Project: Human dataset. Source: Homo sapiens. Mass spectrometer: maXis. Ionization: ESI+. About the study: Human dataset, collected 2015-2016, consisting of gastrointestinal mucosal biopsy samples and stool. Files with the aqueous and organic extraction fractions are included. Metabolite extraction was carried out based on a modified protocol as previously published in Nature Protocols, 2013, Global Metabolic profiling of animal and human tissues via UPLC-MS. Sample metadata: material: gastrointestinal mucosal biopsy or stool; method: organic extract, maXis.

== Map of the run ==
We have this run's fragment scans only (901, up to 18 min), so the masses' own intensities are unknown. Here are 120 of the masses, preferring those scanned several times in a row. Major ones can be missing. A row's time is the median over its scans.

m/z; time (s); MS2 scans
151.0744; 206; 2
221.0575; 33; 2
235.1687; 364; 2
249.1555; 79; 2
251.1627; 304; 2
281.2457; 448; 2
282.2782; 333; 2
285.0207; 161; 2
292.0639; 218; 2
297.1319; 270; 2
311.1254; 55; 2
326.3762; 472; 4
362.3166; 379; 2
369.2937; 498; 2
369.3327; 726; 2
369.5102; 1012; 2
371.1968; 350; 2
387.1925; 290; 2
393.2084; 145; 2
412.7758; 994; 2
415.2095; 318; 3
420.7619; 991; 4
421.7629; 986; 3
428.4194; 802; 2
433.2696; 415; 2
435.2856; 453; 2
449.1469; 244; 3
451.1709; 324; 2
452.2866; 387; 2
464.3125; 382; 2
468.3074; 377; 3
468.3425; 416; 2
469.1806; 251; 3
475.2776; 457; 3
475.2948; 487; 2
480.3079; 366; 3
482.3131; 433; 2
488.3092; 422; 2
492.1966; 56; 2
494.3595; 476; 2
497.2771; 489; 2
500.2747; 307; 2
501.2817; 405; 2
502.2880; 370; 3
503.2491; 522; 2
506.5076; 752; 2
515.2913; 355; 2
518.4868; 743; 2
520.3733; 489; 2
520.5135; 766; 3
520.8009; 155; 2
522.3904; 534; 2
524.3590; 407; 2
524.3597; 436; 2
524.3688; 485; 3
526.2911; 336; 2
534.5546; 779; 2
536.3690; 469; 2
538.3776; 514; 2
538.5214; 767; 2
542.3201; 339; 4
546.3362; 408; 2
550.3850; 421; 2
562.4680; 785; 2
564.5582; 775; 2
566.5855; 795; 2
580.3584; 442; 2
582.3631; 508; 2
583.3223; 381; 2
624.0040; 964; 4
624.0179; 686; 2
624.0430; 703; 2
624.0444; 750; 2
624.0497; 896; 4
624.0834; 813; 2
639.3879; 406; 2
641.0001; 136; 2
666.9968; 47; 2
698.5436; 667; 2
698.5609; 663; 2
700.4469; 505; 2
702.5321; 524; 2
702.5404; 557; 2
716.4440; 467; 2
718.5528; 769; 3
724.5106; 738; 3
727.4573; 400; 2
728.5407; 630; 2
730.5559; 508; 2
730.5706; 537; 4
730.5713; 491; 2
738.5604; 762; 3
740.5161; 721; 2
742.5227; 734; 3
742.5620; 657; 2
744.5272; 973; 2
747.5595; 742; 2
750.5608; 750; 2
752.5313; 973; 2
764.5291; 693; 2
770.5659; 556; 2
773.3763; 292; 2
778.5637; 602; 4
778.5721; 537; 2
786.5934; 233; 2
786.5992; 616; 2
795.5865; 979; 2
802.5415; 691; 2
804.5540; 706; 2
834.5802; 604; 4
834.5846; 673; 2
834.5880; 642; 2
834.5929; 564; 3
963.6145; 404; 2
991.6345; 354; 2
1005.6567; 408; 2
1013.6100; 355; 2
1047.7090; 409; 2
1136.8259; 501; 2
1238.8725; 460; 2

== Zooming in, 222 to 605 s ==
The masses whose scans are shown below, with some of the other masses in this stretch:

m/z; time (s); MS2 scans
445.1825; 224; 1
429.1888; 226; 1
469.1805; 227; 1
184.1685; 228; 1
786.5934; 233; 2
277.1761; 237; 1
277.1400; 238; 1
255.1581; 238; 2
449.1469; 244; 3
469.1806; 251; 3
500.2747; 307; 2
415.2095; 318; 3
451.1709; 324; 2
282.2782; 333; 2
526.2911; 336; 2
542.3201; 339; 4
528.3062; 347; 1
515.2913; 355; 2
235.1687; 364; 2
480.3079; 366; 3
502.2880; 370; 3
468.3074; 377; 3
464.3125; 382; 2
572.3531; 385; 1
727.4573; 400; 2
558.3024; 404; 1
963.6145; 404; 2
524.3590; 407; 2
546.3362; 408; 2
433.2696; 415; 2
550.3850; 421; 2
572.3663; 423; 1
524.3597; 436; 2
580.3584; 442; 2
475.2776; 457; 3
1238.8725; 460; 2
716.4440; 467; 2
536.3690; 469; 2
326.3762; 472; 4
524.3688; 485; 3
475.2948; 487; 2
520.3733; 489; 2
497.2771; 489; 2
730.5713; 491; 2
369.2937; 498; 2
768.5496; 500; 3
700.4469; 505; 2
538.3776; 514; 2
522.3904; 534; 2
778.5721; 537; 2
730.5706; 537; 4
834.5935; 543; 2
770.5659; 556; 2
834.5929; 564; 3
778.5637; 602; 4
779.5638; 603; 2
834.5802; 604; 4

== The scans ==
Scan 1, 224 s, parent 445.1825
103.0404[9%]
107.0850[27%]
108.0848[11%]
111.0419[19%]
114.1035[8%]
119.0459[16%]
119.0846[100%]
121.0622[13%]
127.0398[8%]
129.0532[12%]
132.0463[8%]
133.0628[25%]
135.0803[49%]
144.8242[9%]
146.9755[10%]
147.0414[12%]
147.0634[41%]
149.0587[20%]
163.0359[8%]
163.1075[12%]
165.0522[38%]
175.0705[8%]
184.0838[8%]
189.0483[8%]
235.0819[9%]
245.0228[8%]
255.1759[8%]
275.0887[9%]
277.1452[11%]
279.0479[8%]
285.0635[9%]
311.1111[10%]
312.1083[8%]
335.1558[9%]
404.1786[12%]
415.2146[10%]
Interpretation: Fragment formulas: 147.0634 C6H11O4+, 135.0803 C9H11O+, 119.0846 C9H11+, 107.0850 C8H11+. Tentative composition C24H29O8+. Estimated probability 0.56.

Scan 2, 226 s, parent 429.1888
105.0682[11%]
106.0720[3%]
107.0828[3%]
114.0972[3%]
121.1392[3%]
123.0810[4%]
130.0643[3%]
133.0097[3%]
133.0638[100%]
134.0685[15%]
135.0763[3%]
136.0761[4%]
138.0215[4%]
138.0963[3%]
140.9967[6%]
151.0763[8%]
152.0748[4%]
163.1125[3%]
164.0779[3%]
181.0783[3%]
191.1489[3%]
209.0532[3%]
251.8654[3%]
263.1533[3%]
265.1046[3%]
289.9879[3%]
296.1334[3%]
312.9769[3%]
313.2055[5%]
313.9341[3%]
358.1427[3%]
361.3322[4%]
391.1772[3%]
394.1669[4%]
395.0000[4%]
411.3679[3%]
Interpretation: The ion is C24H29O7+. Estimated probability 0.94.

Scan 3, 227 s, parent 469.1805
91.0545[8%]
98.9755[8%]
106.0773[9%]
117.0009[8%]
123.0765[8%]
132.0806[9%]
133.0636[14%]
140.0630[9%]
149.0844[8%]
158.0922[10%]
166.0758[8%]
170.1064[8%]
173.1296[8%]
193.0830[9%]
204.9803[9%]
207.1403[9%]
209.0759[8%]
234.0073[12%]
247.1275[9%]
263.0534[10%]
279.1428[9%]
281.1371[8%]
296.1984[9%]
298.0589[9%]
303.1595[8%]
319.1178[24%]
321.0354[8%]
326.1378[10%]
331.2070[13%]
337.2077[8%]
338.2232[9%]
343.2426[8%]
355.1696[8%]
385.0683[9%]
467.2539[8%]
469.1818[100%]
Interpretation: Tentative composition C24H30NaO8+. This scan alone may not settle the call.

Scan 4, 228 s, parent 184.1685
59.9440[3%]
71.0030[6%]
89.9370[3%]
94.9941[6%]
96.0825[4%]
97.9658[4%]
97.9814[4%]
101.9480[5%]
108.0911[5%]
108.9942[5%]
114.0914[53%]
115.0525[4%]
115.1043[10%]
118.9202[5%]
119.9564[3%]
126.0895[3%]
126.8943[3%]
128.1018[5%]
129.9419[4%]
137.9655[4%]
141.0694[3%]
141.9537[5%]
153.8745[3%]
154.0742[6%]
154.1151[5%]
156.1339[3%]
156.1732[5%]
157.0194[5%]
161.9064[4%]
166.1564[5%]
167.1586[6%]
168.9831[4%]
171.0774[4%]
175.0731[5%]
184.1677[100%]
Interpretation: Tentative composition C11H22NO+. Estimated probability 0.90.

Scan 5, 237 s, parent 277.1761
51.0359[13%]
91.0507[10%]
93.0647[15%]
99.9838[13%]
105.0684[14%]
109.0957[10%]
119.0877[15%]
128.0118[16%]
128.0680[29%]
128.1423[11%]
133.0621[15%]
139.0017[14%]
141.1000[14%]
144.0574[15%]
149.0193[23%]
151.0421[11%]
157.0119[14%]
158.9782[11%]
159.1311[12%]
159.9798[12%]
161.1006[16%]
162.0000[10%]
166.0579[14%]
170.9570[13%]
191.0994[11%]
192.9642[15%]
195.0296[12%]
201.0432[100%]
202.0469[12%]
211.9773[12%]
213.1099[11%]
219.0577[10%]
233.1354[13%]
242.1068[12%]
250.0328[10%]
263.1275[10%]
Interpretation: Small ions: 128.1423 C8H18N+. Formula: undetermined. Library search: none.

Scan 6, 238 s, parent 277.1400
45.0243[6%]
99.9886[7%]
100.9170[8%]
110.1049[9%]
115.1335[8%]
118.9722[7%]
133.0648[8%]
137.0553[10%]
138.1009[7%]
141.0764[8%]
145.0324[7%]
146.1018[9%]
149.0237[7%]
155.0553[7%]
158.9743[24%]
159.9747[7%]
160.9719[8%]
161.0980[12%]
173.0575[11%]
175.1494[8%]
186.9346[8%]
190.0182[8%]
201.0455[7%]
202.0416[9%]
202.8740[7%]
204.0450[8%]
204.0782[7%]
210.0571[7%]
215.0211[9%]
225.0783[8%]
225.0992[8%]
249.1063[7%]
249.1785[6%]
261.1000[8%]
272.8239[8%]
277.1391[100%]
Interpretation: The ion is C14H22NaO4+. Another ion of the same compound would help confirm this.

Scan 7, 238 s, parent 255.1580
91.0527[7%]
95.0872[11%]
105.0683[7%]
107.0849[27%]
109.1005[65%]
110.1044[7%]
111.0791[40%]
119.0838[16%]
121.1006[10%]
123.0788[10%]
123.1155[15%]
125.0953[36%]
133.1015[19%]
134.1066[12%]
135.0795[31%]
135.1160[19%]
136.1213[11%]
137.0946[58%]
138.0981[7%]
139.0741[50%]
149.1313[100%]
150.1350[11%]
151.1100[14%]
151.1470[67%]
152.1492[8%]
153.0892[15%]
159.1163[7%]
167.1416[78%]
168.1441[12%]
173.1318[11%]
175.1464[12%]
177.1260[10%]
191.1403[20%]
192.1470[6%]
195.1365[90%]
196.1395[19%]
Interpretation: Precursor loses C2H4O2 to 195.1365, C5H8O4 to 123.1155, C6H10O4 to 109.1005. Peaks explained: 195.1365 C12H19O2+, 167.1416 C11H19O+, 149.1313 C11H17+. C14H23O4+; most likely C14H22O4 as [M+H]+. No structure assigned. Estimated probability 0.89.

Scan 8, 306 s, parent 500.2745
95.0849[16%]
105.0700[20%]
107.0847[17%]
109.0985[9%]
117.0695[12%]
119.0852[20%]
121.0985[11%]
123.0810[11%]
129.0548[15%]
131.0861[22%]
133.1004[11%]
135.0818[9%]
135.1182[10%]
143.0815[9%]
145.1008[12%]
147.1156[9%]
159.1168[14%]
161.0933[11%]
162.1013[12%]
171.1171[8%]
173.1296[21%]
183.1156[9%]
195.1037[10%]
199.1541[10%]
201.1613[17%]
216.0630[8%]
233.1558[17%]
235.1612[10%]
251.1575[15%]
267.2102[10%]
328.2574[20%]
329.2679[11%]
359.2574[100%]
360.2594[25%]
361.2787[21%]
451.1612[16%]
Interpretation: The ion is C25H43NO7P+. Estimated probability 0.98. Likely class: Glycerophospholipids.

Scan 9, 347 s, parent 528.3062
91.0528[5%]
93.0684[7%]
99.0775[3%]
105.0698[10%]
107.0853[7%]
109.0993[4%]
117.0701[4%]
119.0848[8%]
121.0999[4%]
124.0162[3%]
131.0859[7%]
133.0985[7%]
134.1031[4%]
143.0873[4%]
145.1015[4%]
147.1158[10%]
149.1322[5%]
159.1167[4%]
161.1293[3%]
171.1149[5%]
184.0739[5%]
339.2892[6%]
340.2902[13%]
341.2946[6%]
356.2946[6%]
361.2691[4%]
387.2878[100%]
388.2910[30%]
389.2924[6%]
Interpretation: Fragments: 387.2878 C25H39O3+, 147.1158 C11H15+, 119.0848 C9H11+, 105.0698 C8H9+. The ion is C27H47NO7P+. Estimated probability 0.91. Likely class: Glycerophospholipids.

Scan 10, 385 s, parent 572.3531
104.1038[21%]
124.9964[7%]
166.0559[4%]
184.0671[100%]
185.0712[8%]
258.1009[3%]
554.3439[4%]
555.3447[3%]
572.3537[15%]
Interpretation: Tentative composition C33H50NO7+. The call may need more than this one scan. Some main peaks are unassigned, so the spectrum may be mixed.

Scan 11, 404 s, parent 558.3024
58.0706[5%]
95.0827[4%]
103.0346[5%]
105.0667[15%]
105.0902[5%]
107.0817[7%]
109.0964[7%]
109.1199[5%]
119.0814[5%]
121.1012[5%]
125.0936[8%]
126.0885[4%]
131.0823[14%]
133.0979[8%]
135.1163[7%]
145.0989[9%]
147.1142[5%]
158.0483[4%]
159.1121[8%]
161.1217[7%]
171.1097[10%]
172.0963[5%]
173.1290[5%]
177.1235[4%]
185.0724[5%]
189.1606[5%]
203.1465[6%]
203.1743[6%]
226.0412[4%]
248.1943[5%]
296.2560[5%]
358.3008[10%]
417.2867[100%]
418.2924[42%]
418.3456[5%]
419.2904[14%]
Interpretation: Small ions: 172.0963 C8H14NO3+, 135.1163 C10H15+, 121.1012 C9H13+. Formula: undetermined. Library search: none.

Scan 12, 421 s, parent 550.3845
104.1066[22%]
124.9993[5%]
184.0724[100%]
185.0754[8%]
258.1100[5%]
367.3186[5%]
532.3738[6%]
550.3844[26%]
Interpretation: Peaks explained: 532.3738 C28H55NO6P+, 367.3186 C23H43O3+, 124.9993 C2H6O4P+, 104.1066 C5H14NO+. [M+H]+ of LPC 20:1, C28H56NO7P (rule-based lipid annotation).

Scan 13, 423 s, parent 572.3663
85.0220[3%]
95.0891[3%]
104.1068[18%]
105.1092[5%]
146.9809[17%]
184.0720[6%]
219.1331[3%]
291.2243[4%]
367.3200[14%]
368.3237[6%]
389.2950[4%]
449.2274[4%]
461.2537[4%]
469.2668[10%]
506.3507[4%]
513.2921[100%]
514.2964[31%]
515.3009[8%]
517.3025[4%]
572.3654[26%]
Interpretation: Comes out with scan 12, and together they fit one molecule, C28H56NO7P, as [M+H]+ there and [M+Na]+ here. So this ion is probably C28H56NNaO7P+.

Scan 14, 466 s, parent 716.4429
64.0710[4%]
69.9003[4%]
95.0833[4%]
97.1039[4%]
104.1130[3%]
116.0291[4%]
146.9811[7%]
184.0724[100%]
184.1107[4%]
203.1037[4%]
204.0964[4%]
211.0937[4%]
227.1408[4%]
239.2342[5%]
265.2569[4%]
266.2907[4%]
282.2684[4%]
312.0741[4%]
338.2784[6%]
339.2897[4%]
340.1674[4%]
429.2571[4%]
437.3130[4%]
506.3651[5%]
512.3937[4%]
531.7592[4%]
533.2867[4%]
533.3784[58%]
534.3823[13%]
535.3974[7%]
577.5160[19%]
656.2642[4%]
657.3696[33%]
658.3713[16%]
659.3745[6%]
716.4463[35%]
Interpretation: Precursor loses C3H9N to 657.3696. Tentative composition C35H68NNaO10P+. Another ion of the same compound would help confirm this. Estimated probability 0.90.

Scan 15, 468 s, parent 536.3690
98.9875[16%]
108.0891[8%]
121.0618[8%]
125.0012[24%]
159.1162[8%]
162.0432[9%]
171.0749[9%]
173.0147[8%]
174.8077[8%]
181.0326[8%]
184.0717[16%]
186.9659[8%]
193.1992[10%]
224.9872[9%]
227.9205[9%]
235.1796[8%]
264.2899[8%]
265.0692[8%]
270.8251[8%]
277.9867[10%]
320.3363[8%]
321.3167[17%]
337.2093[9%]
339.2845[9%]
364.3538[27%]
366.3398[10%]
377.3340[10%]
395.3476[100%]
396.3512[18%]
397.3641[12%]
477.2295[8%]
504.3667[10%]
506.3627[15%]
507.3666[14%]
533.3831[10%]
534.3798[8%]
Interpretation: Fragments: 395.3476 C25H47O3+, 364.3538 C24H46NO+. Tentative composition C27H55NO7P+. Estimated probability 0.89.

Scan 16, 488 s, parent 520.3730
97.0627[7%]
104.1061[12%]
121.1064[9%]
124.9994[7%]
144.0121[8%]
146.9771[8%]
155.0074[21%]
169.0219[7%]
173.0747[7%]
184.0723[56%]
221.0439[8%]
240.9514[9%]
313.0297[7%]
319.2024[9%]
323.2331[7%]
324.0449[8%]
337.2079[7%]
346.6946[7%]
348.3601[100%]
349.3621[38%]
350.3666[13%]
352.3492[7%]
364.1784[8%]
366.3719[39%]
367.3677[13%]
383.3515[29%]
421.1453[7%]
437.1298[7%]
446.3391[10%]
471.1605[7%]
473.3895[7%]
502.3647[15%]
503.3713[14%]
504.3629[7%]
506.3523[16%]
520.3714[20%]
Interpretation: Assigned product ions: 502.3647 C27H53NO5P+, 446.3391 C24H49NO4P+, 383.3515 C24H47O3+, 366.3719 C24H48NO+, 348.3601 C24H46N+, 104.1061 C5H14NO+. The ion is C27H55NO6P+. Estimated probability 0.93.

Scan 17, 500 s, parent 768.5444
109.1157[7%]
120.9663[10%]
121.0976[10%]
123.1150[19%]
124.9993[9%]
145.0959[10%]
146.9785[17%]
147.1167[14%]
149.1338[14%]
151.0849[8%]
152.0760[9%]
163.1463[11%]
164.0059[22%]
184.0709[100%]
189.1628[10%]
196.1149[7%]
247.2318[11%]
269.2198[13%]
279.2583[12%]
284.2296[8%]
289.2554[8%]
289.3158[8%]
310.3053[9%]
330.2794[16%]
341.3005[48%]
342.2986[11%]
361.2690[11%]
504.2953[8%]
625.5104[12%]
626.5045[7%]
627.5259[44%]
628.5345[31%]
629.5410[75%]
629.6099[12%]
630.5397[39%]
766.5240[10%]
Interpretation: Precursor loses C2H8NO4P to 627.5259. Tentative composition C41H80NNaO8P+. Another ion of the same compound would help confirm this. Estimated probability 0.64.

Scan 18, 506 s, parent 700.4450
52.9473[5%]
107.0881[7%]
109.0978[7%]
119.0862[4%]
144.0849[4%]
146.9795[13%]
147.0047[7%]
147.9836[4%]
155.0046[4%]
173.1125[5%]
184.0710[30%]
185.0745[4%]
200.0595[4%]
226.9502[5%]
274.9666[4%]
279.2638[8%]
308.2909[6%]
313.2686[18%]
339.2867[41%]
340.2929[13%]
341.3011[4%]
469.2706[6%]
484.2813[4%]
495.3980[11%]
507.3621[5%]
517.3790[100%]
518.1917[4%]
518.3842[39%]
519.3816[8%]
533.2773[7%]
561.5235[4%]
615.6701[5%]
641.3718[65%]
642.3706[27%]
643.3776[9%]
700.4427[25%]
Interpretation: Fragment formulas: 642.3706 C31H58NNaO9P+, 641.3718 C32H59NaO9P+, 517.3790 C32H54O3P+. C35H68NNaO9P+; most likely C35H68NO9P as [M+Na]+. No structure assigned. Estimated probability 0.90.

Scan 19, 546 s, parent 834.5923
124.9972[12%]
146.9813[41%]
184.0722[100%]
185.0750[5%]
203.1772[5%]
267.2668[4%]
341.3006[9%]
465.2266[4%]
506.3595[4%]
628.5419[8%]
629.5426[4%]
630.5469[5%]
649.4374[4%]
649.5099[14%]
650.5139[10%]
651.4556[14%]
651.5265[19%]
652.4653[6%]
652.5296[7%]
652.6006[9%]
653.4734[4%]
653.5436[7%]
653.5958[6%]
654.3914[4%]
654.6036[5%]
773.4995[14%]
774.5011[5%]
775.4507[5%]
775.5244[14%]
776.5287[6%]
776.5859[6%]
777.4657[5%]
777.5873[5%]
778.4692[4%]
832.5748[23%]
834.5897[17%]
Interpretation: Likely the lipid PC 40:6 (C48H84NO8P, [M+H]+). This scan alone may not settle the call. Estimated probability 0.86.

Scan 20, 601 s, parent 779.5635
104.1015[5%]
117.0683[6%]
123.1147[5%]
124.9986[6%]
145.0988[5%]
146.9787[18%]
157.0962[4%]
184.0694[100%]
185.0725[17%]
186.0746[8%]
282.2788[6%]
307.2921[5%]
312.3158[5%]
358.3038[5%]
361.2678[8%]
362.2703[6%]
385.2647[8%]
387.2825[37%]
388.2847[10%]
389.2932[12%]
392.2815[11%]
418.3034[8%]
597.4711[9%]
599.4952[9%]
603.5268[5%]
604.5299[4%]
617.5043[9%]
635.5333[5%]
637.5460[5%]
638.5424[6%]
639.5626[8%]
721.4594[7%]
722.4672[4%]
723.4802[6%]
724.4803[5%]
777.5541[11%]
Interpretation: Assigned ions: 282.2788 C18H36NO+, 157.0962 C7H13N2O2+, 117.0683 C9H9+. Tentative composition C42H81N2NaO7P+. Estimated probability 0.56.

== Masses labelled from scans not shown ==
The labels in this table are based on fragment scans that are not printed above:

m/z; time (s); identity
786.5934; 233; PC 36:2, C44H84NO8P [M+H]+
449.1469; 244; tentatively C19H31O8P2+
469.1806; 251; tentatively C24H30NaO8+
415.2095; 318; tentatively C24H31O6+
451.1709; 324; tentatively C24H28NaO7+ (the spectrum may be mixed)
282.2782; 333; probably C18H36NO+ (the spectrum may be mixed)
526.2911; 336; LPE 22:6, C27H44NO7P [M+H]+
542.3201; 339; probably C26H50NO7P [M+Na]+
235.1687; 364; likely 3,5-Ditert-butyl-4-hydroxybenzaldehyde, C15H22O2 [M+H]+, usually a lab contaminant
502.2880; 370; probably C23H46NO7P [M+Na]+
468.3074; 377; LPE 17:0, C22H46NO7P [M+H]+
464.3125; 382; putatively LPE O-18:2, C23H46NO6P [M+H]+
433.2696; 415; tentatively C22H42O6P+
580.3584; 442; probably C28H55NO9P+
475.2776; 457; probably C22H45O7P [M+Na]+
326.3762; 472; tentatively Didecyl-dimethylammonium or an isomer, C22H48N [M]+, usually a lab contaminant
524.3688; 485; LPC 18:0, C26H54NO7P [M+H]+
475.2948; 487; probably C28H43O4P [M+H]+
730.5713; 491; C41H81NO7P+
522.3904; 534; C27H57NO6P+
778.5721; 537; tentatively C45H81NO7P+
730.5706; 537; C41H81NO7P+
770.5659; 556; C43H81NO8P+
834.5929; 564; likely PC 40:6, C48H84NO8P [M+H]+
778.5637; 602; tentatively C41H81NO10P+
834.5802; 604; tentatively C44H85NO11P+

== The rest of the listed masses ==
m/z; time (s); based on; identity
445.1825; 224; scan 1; tentatively C24H29O8+
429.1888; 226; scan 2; C24H29O7+
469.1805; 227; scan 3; tentatively C24H30NaO8+
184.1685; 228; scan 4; tentatively C11H22NO+
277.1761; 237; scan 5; not assigned
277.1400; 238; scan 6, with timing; probably [M+Na]+ of the molecule that gives 255.1581 (C14H22O4)
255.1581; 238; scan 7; probably C14H22O4 [M+H]+
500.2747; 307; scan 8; C25H43NO7P+
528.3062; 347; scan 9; C27H47NO7P+
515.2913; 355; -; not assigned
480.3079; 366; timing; probably [M+H]+ of the molecule that gives 502.2880 (C23H46NO7P)
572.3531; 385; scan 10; tentatively C33H50NO7+ (the spectrum may be mixed)
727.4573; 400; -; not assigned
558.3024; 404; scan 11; not assigned
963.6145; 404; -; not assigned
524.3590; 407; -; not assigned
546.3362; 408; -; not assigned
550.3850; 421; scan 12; LPC 20:1, C28H56NO7P [M+H]+
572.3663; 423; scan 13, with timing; probably [M+Na]+ of the molecule that gives 550.3850 (LPC 20:1)
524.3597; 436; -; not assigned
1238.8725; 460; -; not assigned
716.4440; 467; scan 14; tentatively C35H68NNaO10P+
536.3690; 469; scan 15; tentatively C27H55NO7P+
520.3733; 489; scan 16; C27H55NO6P+
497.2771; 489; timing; probably [M+Na]+ of the molecule that gives 475.2948 (C28H43O4P)
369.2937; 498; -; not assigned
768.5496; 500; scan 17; tentatively C41H80NNaO8P+
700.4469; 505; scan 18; probably C35H68NO9P [M+Na]+
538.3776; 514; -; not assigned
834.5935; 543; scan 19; likely PC 40:6, C48H84NO8P [M+H]+
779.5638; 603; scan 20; tentatively C42H81N2NaO7P+

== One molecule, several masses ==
- At 238 s, 2 masses probably come from one molecule, C14H22O4: 255.1581 [M+H]+ and 277.1400 [M+Na]+.
- At 370 s, 2 masses probably come from one molecule, C23H46NO7P: 502.2880 [M+Na]+ and 480.3079 [M+H]+.
- At 421 s, 2 masses probably come from one molecule, LPC 20:1 (C28H56NO7P): 550.3850 [M+H]+ and 572.3663 [M+Na]+.
- At 487 s, 2 masses probably come from one molecule, C28H43O4P: 475.2948 [M+H]+ and 497.2771 [M+Na]+.